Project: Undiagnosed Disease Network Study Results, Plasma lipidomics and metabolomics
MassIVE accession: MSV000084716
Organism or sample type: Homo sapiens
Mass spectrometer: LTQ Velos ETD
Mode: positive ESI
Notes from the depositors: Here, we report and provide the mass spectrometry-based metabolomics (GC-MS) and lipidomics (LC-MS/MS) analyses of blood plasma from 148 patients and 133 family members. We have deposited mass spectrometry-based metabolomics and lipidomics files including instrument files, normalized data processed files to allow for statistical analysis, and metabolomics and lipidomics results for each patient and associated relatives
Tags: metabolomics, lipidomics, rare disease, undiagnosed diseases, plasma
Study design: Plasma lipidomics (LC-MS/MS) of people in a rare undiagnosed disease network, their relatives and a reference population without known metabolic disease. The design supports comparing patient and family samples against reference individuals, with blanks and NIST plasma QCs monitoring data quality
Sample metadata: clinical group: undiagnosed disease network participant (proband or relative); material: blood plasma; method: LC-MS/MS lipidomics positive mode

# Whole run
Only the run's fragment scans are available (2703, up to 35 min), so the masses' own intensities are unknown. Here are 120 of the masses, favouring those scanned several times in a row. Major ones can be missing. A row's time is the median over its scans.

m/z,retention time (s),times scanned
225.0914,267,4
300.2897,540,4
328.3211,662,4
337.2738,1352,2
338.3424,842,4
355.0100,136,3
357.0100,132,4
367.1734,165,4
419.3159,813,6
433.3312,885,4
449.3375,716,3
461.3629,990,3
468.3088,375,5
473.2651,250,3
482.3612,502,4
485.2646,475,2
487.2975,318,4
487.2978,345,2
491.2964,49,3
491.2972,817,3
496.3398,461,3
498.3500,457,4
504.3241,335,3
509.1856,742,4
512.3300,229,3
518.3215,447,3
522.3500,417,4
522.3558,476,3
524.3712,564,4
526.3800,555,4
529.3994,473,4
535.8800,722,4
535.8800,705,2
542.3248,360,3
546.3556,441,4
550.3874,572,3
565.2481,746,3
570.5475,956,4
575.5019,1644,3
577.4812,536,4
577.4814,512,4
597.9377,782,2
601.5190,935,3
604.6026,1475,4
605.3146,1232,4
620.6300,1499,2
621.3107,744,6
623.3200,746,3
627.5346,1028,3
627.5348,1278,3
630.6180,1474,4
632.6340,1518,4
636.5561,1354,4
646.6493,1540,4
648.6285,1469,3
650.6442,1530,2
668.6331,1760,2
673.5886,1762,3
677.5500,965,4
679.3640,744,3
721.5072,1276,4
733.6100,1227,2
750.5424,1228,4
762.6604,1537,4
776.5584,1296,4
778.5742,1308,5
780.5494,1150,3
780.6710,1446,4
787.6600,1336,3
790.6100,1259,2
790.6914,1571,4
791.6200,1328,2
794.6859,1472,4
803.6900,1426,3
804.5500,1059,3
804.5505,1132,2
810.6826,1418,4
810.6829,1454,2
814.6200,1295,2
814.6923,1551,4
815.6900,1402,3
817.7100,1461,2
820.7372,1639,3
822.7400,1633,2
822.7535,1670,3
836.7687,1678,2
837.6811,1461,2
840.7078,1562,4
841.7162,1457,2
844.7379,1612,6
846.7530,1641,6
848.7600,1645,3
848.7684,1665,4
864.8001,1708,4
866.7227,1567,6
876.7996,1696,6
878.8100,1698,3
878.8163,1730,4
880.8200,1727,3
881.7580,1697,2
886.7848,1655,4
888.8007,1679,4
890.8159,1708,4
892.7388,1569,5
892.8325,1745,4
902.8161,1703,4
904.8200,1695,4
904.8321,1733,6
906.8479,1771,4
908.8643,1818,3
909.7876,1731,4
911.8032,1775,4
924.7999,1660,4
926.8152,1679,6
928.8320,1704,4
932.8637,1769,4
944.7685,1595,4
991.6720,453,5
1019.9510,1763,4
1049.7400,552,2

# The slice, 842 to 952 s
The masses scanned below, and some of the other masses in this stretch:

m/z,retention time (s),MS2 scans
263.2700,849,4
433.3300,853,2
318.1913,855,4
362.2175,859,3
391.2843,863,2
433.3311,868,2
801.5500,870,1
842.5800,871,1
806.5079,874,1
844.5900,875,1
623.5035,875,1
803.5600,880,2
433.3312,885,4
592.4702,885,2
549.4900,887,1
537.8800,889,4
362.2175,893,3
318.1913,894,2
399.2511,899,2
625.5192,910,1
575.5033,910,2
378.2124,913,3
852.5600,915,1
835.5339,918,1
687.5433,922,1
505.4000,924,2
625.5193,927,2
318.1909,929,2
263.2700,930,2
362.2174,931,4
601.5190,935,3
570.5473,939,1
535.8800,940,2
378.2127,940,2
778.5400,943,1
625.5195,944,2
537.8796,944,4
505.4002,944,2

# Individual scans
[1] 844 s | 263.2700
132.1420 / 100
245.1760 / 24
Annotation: Best ion formula, uncertain: C14H35N2O2+. A better scan would help confirm this. Much of the strong signal is not assigned to this ion.

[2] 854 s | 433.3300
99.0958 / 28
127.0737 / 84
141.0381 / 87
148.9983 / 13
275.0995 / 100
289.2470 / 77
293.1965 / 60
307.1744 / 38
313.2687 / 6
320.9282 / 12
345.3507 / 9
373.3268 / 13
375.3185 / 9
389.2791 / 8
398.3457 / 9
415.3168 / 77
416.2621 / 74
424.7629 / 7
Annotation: Best ion formula, uncertain: C27H45O4+. A better scan would help confirm this. Much of the strong signal is not assigned to this ion.

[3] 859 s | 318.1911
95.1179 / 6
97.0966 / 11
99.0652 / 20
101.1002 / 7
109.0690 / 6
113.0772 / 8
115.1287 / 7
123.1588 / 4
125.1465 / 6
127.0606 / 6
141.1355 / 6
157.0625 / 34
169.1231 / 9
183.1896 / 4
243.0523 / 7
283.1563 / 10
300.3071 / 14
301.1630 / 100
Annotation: Best ion formula, uncertain: C15H28NO6+. A better scan would help confirm this.

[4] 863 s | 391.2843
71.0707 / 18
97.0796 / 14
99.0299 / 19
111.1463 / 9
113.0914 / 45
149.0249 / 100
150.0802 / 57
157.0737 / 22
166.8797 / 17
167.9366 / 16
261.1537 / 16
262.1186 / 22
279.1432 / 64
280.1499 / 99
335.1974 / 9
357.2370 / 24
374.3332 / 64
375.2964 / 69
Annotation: Best ion formula, uncertain: C24H39O4+. Much of the strong signal is not assigned to this ion.

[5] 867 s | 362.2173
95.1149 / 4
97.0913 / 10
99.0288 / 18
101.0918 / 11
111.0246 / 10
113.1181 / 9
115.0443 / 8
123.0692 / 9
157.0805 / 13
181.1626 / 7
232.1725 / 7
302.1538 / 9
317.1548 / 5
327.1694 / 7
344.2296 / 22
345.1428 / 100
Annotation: The ion is C17H32NO7+. A better scan would help confirm this.

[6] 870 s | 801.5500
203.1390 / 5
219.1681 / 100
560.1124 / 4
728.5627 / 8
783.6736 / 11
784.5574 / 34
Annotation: Best ion formula, uncertain: C48H73N4O6+. A better scan would help confirm this.

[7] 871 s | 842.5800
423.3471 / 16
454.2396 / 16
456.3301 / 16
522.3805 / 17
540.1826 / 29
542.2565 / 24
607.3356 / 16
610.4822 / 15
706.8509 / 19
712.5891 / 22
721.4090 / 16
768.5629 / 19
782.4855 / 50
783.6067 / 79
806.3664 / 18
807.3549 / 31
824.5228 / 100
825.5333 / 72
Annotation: Best ion formula, uncertain: C50H76N5O6+. Another ion of the same compound would help confirm this.

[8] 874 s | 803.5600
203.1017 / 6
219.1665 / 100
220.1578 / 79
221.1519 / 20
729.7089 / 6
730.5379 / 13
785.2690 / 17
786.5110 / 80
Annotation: Best ion formula, uncertain: C48H73N4O6+. The selected precursor is its M+2 isotope peak.

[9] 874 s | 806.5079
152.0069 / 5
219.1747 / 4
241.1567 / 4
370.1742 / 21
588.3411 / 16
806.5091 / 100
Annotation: Tentatively CC(C)Cc1cc(Cn2c(=O)n(Cc3cc(CC(C)C)c(O)c(C(C)(C)C)c3)c(=O)n(Cc3cc(CC(C)C)c(O)c(C(C)(C)C)c3)c2=O)cc(C(C)(C)C)c1O or a related isomer (C48H69N3O6, [M+Na]+). Estimated probability 0.51. Class: Benzene and substituted derivatives.
Peak assignments:
- m/z 152.0069 C3H3N3NaO3+
- m/z 219.1747 C15H23O+
- m/z 241.1567 C15H22NaO+
- m/z 370.1742 C18H25N3NaO4+
- m/z 806.5091 C48H69N3NaO6+ precursor

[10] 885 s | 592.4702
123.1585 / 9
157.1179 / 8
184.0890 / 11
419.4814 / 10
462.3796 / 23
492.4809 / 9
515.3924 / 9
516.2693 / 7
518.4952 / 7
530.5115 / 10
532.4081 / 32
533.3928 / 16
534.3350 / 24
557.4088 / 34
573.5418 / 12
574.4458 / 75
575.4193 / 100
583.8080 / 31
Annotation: The ion is C32H67NO6P+. A better scan would help confirm this.

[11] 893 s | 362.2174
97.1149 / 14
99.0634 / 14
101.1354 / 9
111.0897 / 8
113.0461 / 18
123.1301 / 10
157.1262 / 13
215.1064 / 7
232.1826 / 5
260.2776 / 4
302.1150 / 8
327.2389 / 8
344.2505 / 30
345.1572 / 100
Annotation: The ion is C17H32NO7+. A better scan would help confirm this.

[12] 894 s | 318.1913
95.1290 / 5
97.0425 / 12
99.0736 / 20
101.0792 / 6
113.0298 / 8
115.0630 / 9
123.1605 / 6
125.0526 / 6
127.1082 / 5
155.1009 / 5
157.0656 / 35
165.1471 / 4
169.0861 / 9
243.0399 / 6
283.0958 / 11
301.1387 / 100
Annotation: The ion is C15H28NO6+. A better scan would help confirm this. Much of the strong signal is not assigned to this ion.

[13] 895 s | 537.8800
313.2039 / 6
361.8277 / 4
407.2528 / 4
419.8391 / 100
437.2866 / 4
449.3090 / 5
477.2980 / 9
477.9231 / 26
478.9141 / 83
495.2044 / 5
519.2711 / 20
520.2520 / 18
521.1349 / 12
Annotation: Likely inorganic or metal-containing ion. A better scan would help confirm this. Estimated probability 0.78.

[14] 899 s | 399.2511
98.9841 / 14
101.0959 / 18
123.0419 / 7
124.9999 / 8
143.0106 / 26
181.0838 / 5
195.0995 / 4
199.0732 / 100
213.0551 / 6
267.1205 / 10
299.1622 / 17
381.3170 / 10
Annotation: [M+H]+ of C18H39O7P, probably Tri(butoxyethyl)phosphate, CCCCOCCOP(=O)(OCCOCCCC)OCCOCCCC. Estimated probability 0.89. Class: Organic phosphoric acids and derivatives.
Peak assignments:
- m/z 98.9841 H4O4P+
- m/z 101.0959 C6H13O+
- m/z 124.9999 C2H6O4P+
- m/z 143.0106 C2H8O5P+
- m/z 199.0732 C6H16O5P+
- m/z 299.1622 C12H28O6P+ (C6H12O lost)
Chance of each structure for C18H39O7P [M+H]+:
- Tri(butoxyethyl)phosphate, CCCCOCCOP(=O)(OCCOCCCC)OCCOCCCC: 89%
- not listed: 11%

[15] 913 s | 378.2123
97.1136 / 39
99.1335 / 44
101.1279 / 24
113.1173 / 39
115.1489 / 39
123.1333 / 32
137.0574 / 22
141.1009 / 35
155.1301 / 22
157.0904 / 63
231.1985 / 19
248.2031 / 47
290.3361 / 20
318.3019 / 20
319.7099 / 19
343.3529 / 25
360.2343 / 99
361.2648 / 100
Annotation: By mass alone: 115.1489 C8H19+.

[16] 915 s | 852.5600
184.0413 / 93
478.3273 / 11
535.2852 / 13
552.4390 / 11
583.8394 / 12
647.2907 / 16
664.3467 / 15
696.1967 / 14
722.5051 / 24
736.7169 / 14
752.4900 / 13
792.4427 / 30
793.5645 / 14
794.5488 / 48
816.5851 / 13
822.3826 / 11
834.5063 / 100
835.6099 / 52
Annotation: Best ion formula, uncertain: C43H83NO13P+. Another ion of the same compound would help confirm this.

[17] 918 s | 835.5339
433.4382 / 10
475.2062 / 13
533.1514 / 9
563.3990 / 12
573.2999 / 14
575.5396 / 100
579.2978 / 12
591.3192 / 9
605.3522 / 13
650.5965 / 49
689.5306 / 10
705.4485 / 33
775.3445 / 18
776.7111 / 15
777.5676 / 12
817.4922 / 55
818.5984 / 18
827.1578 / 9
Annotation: Best ion formula, uncertain: C43H80O13P+. A better scan would help confirm this.

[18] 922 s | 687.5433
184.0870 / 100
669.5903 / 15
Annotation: The ion is C38H76N2O6P+. A better scan would help confirm this.

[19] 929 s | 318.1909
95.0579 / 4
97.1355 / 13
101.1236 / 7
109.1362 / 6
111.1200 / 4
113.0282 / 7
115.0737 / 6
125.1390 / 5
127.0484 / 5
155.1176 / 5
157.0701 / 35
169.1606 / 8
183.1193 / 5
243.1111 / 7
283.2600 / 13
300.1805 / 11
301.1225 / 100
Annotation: The ion is C15H28NO6+. A better scan would help confirm this. Much of the strong signal is not assigned to this ion.

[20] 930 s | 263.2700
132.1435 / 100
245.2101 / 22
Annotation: Best ion formula, uncertain: C14H35N2O2+. A better scan would help confirm this. Much of the strong signal is not assigned to this ion.

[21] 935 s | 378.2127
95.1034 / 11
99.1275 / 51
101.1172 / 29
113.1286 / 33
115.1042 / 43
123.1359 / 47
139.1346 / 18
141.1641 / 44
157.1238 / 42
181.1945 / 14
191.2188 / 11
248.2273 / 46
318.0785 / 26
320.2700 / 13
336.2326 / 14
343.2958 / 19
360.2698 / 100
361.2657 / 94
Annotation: By mass alone: 141.1641 C10H21+.

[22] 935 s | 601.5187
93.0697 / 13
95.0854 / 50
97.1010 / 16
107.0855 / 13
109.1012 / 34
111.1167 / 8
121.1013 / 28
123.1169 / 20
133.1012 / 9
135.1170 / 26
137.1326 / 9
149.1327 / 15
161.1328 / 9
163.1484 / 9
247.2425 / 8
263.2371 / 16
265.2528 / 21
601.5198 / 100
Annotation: Likely formula C39H70O5 ([M+H-H2O]+, ion C39H69O4+). Estimated probability 0.84.
Peak assignments:
- m/z 93.0697 C7H9+
- m/z 95.0854 C7H11+
- m/z 97.1010 C7H13+
- m/z 107.0855 C8H11+
- m/z 109.1012 C8H13+
- m/z 111.1167 C8H15+
- m/z 121.1013 C9H13+
- m/z 123.1169 C9H15+
- m/z 133.1012 C10H13+
- m/z 135.1170 C10H15+
- m/z 137.1326 C10H17+
- m/z 149.1327 C11H17+
- m/z 161.1328 C12H17+
- m/z 163.1484 C12H19+
- m/z 247.2425 C18H31+
- m/z 263.2371 C18H31O+
- m/z 265.2528 C18H33O+
- m/z 601.5198 C39H69O4+ precursor

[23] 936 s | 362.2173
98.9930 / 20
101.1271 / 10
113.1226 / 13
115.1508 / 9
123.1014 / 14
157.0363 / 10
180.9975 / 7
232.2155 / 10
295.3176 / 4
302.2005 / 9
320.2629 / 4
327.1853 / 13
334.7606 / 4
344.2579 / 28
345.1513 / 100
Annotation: The ion is C17H32NO7+. A better scan would help confirm this.

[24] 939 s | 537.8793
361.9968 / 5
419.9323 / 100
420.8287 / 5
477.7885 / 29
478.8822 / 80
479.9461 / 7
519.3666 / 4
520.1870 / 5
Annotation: Likely inorganic or metal-containing ion. Estimated probability 0.65.

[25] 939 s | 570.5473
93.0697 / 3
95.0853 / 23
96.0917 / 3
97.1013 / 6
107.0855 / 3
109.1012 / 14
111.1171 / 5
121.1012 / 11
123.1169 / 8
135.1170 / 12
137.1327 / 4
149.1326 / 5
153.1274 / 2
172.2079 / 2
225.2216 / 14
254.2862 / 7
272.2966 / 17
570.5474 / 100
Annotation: By mass alone: 153.1274 C10H17O+, 149.1326 C11H17+, 137.1327 C10H17+, 135.1170 C10H15+, 123.1169 C9H15+, 121.1012 C9H13+, 111.1171 C8H15+, 109.1012 C8H13+, 107.0855 C8H11+, 97.1013 C7H13+, 95.0853 C7H11+, 93.0697 C7H9+.

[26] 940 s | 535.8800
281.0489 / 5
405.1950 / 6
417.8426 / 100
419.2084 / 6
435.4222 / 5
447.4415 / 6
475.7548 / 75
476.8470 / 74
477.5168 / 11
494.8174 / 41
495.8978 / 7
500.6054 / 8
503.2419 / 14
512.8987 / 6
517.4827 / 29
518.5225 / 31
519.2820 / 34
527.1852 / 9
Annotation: Likely inorganic or metal-containing ion. A better scan would help confirm this. Estimated probability 0.78.

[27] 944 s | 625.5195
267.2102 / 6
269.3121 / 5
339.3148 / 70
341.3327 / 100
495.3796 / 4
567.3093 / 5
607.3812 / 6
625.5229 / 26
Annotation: The ion is C41H69O4+. A better scan would help confirm this. Much of the strong signal is not assigned to this ion.

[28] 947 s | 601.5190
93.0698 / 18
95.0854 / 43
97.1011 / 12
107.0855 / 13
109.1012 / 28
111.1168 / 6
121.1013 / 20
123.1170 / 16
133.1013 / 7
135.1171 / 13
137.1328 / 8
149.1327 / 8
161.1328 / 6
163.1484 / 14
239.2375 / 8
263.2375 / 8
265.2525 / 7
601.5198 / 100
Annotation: Likely formula C39H70O5 ([M+H-H2O]+, ion C39H69O4+). Estimated probability 0.82.
Peak assignments:
- m/z 93.0698 C7H9+
- m/z 95.0854 C7H11+
- m/z 97.1011 C7H13+
- m/z 107.0855 C8H11+
- m/z 109.1012 C8H13+
- m/z 111.1168 C8H15+
- m/z 121.1013 C9H13+
- m/z 123.1170 C9H15+
- m/z 133.1013 C10H13+
- m/z 135.1171 C10H15+
- m/z 137.1328 C10H17+
- m/z 149.1327 C11H17+
- m/z 161.1328 C12H17+
- m/z 163.1484 C12H19+
- m/z 239.2375 C16H31O+
- m/z 263.2375 C18H31O+
- m/z 265.2525 C18H33O+
- m/z 601.5198 C39H69O4+ precursor

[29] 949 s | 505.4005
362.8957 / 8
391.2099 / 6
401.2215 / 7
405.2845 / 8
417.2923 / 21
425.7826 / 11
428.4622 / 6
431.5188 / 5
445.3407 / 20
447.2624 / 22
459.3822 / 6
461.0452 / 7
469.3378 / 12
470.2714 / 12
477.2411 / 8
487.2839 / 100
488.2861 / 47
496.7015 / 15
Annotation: Best ion formula, uncertain: C30H53N2O4+. A better scan would help confirm this.

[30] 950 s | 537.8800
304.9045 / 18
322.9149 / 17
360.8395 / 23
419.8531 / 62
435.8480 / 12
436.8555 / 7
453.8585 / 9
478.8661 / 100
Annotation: Likely inorganic or metal-containing ion. Estimated probability 0.80.

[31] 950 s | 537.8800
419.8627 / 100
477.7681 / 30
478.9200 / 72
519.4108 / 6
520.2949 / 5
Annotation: Likely inorganic or metal-containing ion. A better scan would help confirm this. Estimated probability 0.78.

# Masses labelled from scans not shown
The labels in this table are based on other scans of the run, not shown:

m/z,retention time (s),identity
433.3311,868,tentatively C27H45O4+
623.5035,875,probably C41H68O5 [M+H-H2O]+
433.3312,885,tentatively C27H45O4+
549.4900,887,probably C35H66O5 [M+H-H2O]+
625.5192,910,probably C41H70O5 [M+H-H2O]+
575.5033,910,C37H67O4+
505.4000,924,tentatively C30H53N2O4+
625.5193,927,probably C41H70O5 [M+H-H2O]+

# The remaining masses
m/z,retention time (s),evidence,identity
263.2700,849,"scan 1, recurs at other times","tentatively C14H35N2O2+ (the spectrum may be mixed) (perhaps background, or a peak's tail)"
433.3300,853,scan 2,tentatively C27H45O4+ (the spectrum may be mixed)
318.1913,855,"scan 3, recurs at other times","tentatively C15H28NO6+ (perhaps background, or a peak's tail)"
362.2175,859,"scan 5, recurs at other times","probably C17H32NO7+ (perhaps background, or a peak's tail)"
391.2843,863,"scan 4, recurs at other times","tentatively C24H39O4+ (the spectrum may be mixed) (perhaps background, or a peak's tail)"
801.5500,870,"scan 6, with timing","probably [M+NH4]+ of the molecule that gives 806.5079 (C48H69N3O6), usually a lab contaminant"
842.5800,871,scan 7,tentatively C50H76N5O6+
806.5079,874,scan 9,"tentatively CC(C)Cc1cc(Cn2c(=O)n(Cc3cc(CC(C)C)c(O)c(C(C)(C)C)c3)c(=O)n(Cc3cc(CC(C)C)c(O)c(C(C)(C)C)c3)c2=O)cc(C(C)(C)C)c1O or an isomer, C48H69N3O6 [M+Na]+, usually a lab contaminant"
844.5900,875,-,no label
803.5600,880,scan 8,perhaps an isotope peak of C48H73N4O6+
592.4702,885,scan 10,probably C32H67NO6P+
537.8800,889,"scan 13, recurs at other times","probably an inorganic or metal-containing ion (perhaps background, or a peak's tail)"
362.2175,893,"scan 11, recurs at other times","probably C17H32NO7+ (perhaps background, or a peak's tail)"
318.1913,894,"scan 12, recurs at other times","probably C15H28NO6+ (the spectrum may be mixed) (perhaps background, or a peak's tail)"
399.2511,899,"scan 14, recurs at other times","likely Tri(butoxyethyl)phosphate, C18H39O7P [M+H]+, usually a lab contaminant (perhaps background, or a peak's tail)"
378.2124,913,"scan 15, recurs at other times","no label (perhaps background, or a peak's tail)"
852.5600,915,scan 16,tentatively C43H83NO13P+
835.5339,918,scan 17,tentatively C43H80O13P+
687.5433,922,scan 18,probably C38H76N2O6P+
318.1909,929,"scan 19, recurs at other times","probably C15H28NO6+ (the spectrum may be mixed) (perhaps background, or a peak's tail)"
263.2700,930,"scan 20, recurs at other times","tentatively C14H35N2O2+ (the spectrum may be mixed) (perhaps background, or a peak's tail)"
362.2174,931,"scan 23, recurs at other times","probably C17H32NO7+ (perhaps background, or a peak's tail)"
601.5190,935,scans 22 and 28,probably C39H70O5 [M+H-H2O]+
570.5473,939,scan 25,no label
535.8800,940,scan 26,probably an inorganic or metal-containing ion
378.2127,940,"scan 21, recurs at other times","no label (perhaps background, or a peak's tail)"
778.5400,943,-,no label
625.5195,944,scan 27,probably C41H69O4+ (the spectrum may be mixed)
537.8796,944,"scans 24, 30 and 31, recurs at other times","probably an inorganic or metal-containing ion (perhaps background, or a peak's tail)"
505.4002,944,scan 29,tentatively C30H53N2O4+

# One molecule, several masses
- At 874 s, 2 masses probably come from one molecule, tentatively CC(C)Cc1cc(Cn2c(=O)n(Cc3cc(CC(C)C)c(O)c(C(C)(C)C)c3)c(=O)n(Cc3cc(CC(C)C)c(O)c(C(C)(C)C)c3)c2=O)cc(C(C)(C)C)c1O or an isomer (C48H69N3O6), usually a lab contaminant: 806.5079 [M+Na]+ and 801.5500 [M+NH4]+.